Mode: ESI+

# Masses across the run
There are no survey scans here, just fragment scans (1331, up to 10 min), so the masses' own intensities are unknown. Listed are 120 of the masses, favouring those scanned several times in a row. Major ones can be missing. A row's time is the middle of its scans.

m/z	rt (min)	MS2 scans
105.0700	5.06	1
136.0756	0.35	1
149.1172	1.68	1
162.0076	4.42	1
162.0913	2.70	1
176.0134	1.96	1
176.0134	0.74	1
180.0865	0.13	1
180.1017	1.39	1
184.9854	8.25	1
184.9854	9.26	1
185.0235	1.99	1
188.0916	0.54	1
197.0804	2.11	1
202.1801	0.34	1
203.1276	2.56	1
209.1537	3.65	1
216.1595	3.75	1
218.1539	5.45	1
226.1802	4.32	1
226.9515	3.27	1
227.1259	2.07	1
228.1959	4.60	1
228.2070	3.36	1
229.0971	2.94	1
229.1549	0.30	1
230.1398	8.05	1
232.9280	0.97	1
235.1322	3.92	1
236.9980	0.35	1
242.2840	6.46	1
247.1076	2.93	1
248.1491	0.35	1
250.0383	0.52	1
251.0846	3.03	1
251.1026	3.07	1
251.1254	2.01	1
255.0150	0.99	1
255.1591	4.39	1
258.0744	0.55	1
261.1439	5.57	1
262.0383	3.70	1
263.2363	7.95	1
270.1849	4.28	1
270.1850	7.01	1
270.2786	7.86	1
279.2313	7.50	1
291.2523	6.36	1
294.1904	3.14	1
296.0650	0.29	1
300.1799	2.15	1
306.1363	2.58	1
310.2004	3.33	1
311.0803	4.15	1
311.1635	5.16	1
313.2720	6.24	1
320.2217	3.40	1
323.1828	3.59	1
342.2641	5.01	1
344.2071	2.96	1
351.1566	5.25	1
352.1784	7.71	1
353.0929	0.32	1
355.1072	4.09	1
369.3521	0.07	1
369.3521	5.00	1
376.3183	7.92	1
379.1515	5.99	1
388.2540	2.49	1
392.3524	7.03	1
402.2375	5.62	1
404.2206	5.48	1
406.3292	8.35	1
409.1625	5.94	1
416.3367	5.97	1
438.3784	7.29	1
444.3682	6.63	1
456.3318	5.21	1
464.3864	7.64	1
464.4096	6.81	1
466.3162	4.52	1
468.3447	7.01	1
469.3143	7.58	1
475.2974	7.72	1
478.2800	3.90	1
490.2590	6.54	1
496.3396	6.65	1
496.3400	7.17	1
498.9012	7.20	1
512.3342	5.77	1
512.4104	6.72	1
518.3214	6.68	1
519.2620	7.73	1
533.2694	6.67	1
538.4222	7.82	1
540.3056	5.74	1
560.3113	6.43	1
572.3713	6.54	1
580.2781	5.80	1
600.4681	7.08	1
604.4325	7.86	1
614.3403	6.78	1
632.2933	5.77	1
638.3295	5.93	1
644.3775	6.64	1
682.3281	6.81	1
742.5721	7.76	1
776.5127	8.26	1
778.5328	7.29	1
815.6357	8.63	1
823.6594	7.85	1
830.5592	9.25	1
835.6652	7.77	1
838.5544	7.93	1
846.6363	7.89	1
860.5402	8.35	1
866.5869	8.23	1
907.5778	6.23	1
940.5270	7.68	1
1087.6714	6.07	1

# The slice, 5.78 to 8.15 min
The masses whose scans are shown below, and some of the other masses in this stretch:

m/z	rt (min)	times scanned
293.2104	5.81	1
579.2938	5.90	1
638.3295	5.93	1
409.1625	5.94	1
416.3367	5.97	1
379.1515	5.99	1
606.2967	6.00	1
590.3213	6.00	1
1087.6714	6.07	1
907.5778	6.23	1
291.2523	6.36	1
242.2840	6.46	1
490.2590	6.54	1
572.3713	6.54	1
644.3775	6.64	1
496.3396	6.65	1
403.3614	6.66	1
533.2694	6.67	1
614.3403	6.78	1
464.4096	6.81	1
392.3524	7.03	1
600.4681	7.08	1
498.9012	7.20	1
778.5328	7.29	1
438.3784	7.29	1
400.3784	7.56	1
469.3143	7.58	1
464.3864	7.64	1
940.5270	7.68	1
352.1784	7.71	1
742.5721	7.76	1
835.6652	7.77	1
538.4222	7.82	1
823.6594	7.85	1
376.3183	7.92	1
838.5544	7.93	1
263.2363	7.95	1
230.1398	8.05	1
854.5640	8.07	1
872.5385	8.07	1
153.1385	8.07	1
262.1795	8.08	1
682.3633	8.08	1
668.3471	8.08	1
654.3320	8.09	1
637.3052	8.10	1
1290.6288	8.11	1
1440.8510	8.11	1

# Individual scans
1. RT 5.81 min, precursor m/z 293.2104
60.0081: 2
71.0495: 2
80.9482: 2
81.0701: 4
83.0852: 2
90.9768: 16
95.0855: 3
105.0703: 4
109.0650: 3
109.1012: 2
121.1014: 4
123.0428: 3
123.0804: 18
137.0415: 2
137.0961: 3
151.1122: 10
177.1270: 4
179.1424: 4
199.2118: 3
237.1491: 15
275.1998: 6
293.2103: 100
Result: A weak lead: FA 18:4;O, C18H28O3, [M+H]+. (p = 0.57).
Assigned peaks:
- m/z 71.0495 C4H7O+
- m/z 81.0701 C6H9+
- m/z 83.0852 C6H11+
- m/z 95.0855 C7H11+
- m/z 105.0703 C8H9+
- m/z 109.0650 C7H9O+
- m/z 109.1012 C8H13+
- m/z 121.1014 C9H13+
- m/z 123.0804 C8H11O+
- m/z 137.0961 C9H13O+
- m/z 151.1122 C10H15O+
- m/z 177.1270 C12H17O+
- m/z 179.1424 C12H19O+
- m/z 237.1491 C14H21O3+ (C4H8 lost)
- m/z 275.1998 C18H27O2+ (H2O lost)
- m/z 293.2103 C18H29O3+ precursor

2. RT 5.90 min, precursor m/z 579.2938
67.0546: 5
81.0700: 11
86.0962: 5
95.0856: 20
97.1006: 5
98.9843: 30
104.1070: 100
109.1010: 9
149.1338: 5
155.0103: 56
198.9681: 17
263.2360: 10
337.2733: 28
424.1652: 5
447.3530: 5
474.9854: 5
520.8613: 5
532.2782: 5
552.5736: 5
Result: Tentative composition C27H48O11P+. (p = 0.57).
Assigned peaks:
- m/z 67.0546 C5H7+
- m/z 81.0700 C6H9+
- m/z 95.0856 C7H11+
- m/z 97.1006 C7H13+
- m/z 98.9843 H4O4P+
- m/z 109.1010 C8H13+
- m/z 155.0103 C3H8O5P+
- m/z 263.2360 C18H31O+
- m/z 337.2733 C21H37O3+

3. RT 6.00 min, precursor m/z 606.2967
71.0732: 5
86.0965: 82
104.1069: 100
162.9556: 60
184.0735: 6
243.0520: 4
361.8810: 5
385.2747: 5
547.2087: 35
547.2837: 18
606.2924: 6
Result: By mass alone: 104.1069 C5H14NO+, 86.0965 C5H12N+.

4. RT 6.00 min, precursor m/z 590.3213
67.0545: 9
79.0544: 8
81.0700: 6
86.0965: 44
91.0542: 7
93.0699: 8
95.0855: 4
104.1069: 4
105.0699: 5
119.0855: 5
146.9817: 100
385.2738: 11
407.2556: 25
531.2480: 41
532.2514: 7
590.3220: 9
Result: A weak lead: LPC 22:6, C30H50NO7P, [M+Na]+. (p = 0.60).
Assigned peaks:
- m/z 67.0545 C5H7+
- m/z 79.0544 C6H7+
- m/z 81.0700 C6H9+
- m/z 86.0965 C5H12N+
- m/z 91.0542 C7H7+
- m/z 93.0699 C7H9+
- m/z 95.0855 C7H11+
- m/z 104.1069 C5H14NO+
- m/z 105.0699 C8H9+
- m/z 119.0855 C9H11+
- m/z 146.9817 C2H5NaO4P+
- m/z 385.2738 C25H37O3+
- m/z 531.2480 C27H41NaO7P+ (C3H9N lost)
- m/z 590.3220 C30H50NNaO7P+ precursor

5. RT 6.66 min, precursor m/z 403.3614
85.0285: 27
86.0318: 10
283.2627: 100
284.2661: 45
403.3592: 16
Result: [M]+ of C23H48NO4; a weak lead is 2-hexadecanoyloxyethyl-bis(2-hydroxyethyl)-methylazanium, CCCCCCCCCCCCCCCC(=O)OCC[N+](C)(CCO)CCO or something close to it. What was isolated is the M+1 isotope of that ion. (p = 0.59)

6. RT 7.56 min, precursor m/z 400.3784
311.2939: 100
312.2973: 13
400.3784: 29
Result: C24H50NO3+; most likely C24H50NO3 as [M]+. No structure assigned. (p = 0.82).
Assigned peaks:
- m/z 311.2939 C20H39O2+ (C4H11NO lost)
- m/z 400.3784 C24H50NO3+ precursor
Structure candidates for C24H50NO3 [M]+, most likely first:
- 2-hydroxyethyl-dimethyl-(2-octadecanoyloxyethyl)azanium, CCCCCCCCCCCCCCCCCC(=O)OCC[N+](C)(C)CCO, p=0.49
- none of these, p=0.51

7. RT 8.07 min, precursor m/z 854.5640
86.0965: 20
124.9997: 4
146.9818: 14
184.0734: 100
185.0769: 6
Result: Tentative composition C48H82NNaO8P+. Another ion of the same compound would help confirm this. (p = 0.56).
Assigned peaks:
- m/z 86.0965 C5H12N+
- m/z 146.9818 C2H5NaO4P+

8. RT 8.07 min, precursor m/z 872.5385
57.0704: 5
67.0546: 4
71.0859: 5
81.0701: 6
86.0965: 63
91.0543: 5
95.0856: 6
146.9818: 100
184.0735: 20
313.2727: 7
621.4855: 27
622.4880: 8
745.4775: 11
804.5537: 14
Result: Tentative composition C47H80NNaO10P+. Another ion of the same compound would help confirm this. (p = 0.60).
Assigned peaks:
- m/z 57.0704 C4H9+
- m/z 67.0546 C5H7+
- m/z 71.0859 C5H11+
- m/z 81.0701 C6H9+
- m/z 86.0965 C5H12N+
- m/z 91.0543 C7H7+
- m/z 95.0856 C7H11+
- m/z 146.9818 C2H5NaO4P+
- m/z 313.2727 C19H37O3+

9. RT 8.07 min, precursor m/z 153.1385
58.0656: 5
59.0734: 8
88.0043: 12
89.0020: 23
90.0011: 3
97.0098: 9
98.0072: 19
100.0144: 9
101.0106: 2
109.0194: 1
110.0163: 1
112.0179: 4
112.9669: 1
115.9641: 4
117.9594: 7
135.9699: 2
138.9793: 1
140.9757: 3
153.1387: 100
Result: Tentative composition C9H17N2+. Another ion of the same compound would help confirm this.

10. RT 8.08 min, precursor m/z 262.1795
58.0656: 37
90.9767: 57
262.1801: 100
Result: Tentative composition C16H24NO2+. A better scan would help confirm this.

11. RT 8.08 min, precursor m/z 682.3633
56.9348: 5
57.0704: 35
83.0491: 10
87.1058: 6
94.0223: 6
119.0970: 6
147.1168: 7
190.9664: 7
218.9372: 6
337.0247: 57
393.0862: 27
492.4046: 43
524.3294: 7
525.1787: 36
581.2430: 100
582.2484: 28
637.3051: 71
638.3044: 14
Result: Losses from the precursor: C2H7N to 637.3051. By mass alone: 147.1168 C11H15+, 83.0491 C5H7O+, 57.0704 C4H9+.

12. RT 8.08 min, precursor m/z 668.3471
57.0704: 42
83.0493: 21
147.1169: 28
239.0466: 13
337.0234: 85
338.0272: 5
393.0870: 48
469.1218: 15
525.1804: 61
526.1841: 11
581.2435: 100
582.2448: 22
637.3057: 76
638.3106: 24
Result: Tentative composition C34H56NO8P2+. Another ion of the same compound would help confirm this. (p = 0.75).
Assigned peaks:
- m/z 57.0704 C4H9+
- m/z 83.0493 C5H7O+
- m/z 147.1169 C11H15+
- m/z 239.0466 C11H12O4P+
- m/z 337.0234 C11H15O8P2+
- m/z 393.0870 C15H23O8P2+
- m/z 525.1804 C25H35O8P2+
- m/z 581.2435 C29H43O8P2+ (C5H13N lost)
- m/z 637.3057 C33H51O8P2+ (CH5N lost)

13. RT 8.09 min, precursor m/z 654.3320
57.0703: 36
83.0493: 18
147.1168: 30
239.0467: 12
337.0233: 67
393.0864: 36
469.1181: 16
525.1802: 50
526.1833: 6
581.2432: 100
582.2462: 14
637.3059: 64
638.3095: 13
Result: [M+NH4]+ of C33H50O8P2; best candidate, uncertain: CC(C)(C)c1ccc(OP2(=O)OCC3(CO2)COP(=O)(Oc2ccc(C(C)(C)C)cc2C(C)(C)C)OC3)c(C(C)(C)C)c1. (p = 0.64).
Assigned peaks:
- m/z 57.0703 C4H9+
- m/z 83.0493 C5H7O+
- m/z 147.1168 C11H15+
- m/z 239.0467 C11H12O4P+
- m/z 337.0233 C11H15O8P2+
- m/z 393.0864 C15H23O8P2+
- m/z 469.1181 C21H27O8P2+
- m/z 525.1802 C25H35O8P2+
- m/z 581.2432 C29H43O8P2+ (C4H11N lost)
- m/z 637.3059 C33H51O8P2+ (NH3 lost)
Structure candidates for C33H50O8P2 [M+NH4]+, most likely first:
- CC(C)(C)c1ccc(OP2(=O)OCC3(CO2)COP(=O)(Oc2ccc(C(C)(C)C)cc2C(C)(C)C)OC3)c(C(C)(C)C)c1, p=0.64
- none of these, p=0.36

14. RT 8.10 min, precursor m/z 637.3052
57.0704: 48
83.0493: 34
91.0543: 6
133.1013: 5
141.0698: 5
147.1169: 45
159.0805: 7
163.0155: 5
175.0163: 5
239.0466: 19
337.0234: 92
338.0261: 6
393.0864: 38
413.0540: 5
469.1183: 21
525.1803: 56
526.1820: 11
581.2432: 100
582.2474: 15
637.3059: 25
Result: Elutes with scan 13, and the two masses fit one molecule, C33H50O8P2, as [M+NH4]+ there and [M+H]+ here. That would make the ion C33H51O8P2+.
Assigned peaks:
- m/z 57.0704 C4H9+
- m/z 83.0493 C5H7O+
- m/z 91.0543 C7H7+
- m/z 133.1013 C10H13+
- m/z 141.0698 C11H9+
- m/z 147.1169 C11H15+
- m/z 159.0805 C11H11O+
- m/z 163.0155 C5H8O4P+
- m/z 175.0163 C6H8O4P+
- m/z 239.0466 C11H12O4P+
- m/z 337.0234 C11H15O8P2+
- m/z 393.0864 C15H23O8P2+
- m/z 413.0540 C17H19O8P2+
- m/z 469.1183 C21H27O8P2+
- m/z 525.1803 C25H35O8P2+
- m/z 581.2432 C29H43O8P2+ (C4H8 lost)
- m/z 637.3059 C33H51O8P2+ precursor
Structure candidates for C33H50O8P2 [M+H]+, most likely first:
- CC(C)(C)c1ccc(OP2(=O)OCC3(CO2)COP(=O)(Oc2ccc(C(C)(C)C)cc2C(C)(C)C)OC3)c(C(C)(C)C)c1, p=0.49
- none of these, p=0.51

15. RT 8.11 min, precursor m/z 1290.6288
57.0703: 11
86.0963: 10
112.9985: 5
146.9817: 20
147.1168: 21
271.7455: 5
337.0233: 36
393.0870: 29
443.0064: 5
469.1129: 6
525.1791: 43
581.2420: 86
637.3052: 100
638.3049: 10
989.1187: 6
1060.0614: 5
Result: Appears at about the same time as scan 13, and together they fit one molecule, C33H50O8P2, as [M+NH4]+ there and [2M+NH4]+ here. Going by this scan only: By mass alone: 147.1168 C11H15+, 86.0963 C5H12N+, 57.0703 C4H9+.

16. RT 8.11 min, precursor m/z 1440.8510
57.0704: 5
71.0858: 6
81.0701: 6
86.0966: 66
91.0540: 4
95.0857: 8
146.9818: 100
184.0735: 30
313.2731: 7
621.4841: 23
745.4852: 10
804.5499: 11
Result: By mass alone: 95.0857 C7H11+, 86.0966 C5H12N+, 81.0701 C6H9+, 71.0858 C5H11+.

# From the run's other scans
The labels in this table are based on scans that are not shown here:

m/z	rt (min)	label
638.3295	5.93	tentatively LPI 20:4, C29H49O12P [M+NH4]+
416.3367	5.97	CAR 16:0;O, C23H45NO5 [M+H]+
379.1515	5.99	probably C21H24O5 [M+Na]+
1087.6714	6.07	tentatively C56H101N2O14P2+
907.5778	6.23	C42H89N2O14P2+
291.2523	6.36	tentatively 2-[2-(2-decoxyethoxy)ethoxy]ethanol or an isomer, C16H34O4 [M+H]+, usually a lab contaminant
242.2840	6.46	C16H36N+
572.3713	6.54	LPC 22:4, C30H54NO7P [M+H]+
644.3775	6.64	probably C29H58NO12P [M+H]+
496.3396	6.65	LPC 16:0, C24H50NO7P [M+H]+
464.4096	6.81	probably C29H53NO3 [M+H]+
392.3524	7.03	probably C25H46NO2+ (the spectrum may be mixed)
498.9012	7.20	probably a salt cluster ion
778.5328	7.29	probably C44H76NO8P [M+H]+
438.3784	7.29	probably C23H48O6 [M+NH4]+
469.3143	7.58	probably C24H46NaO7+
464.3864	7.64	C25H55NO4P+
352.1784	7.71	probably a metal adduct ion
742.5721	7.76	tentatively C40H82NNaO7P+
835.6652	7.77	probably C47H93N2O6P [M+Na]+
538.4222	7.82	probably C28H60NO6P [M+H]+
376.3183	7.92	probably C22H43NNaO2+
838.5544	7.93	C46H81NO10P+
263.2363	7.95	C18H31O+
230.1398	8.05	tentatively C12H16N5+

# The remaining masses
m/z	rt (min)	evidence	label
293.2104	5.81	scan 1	tentatively FA 18:4;O, C18H28O3 [M+H]+
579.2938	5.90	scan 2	tentatively C27H48O11P+
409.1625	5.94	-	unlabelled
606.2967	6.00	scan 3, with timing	probably [M+K]+ of the molecule that gives 590.3213 (tentatively LPC 22:6)
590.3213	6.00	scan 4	tentatively LPC 22:6, C30H50NO7P [M+Na]+
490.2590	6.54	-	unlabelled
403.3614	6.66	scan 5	perhaps an isotope peak of C23H48NO4+
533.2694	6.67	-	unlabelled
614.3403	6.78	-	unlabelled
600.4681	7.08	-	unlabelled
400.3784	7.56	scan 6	probably C24H50NO3 [M]+
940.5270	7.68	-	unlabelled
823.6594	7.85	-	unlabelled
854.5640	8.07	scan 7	tentatively C48H82NNaO8P+
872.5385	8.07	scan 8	tentatively C47H80NNaO10P+
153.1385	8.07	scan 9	tentatively C9H17N2+
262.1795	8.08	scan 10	tentatively C16H24NO2+
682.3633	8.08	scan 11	unlabelled
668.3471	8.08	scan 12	tentatively C34H56NO8P2+
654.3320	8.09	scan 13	tentatively CC(C)(C)c1ccc(OP2(=O)OCC3(CO2)COP(=O)(Oc2ccc(C(C)(C)C)cc2C(C)(C)C)OC3)c(C(C)(C)C)c1, C33H50O8P2 [M+NH4]+, usually a lab contaminant
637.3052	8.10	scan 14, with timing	probably [M+H]+ of the molecule that gives 654.3320 (C33H50O8P2), usually a lab contaminant
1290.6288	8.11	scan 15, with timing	probably [2M+NH4]+ of the molecule that gives 654.3320 (C33H50O8P2), usually a lab contaminant
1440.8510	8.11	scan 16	unlabelled

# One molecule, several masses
- At 6.00 min, 2 masses probably come from one molecule, tentatively LPC 22:6 (C30H50NO7P): 590.3213 [M+Na]+ and 606.2967 [M+K]+.
- At 8.09 min, 3 masses probably come from one molecule, tentatively CC(C)(C)c1ccc(OP2(=O)OCC3(CO2)COP(=O)(Oc2ccc(C(C)(C)C)cc2C(C)(C)C)OC3)c(C(C)(C)C)c1 (C33H50O8P2), usually a lab contaminant: 654.3320 [M+NH4]+, 637.3052 [M+H]+ and 1290.6288 [2M+NH4]+.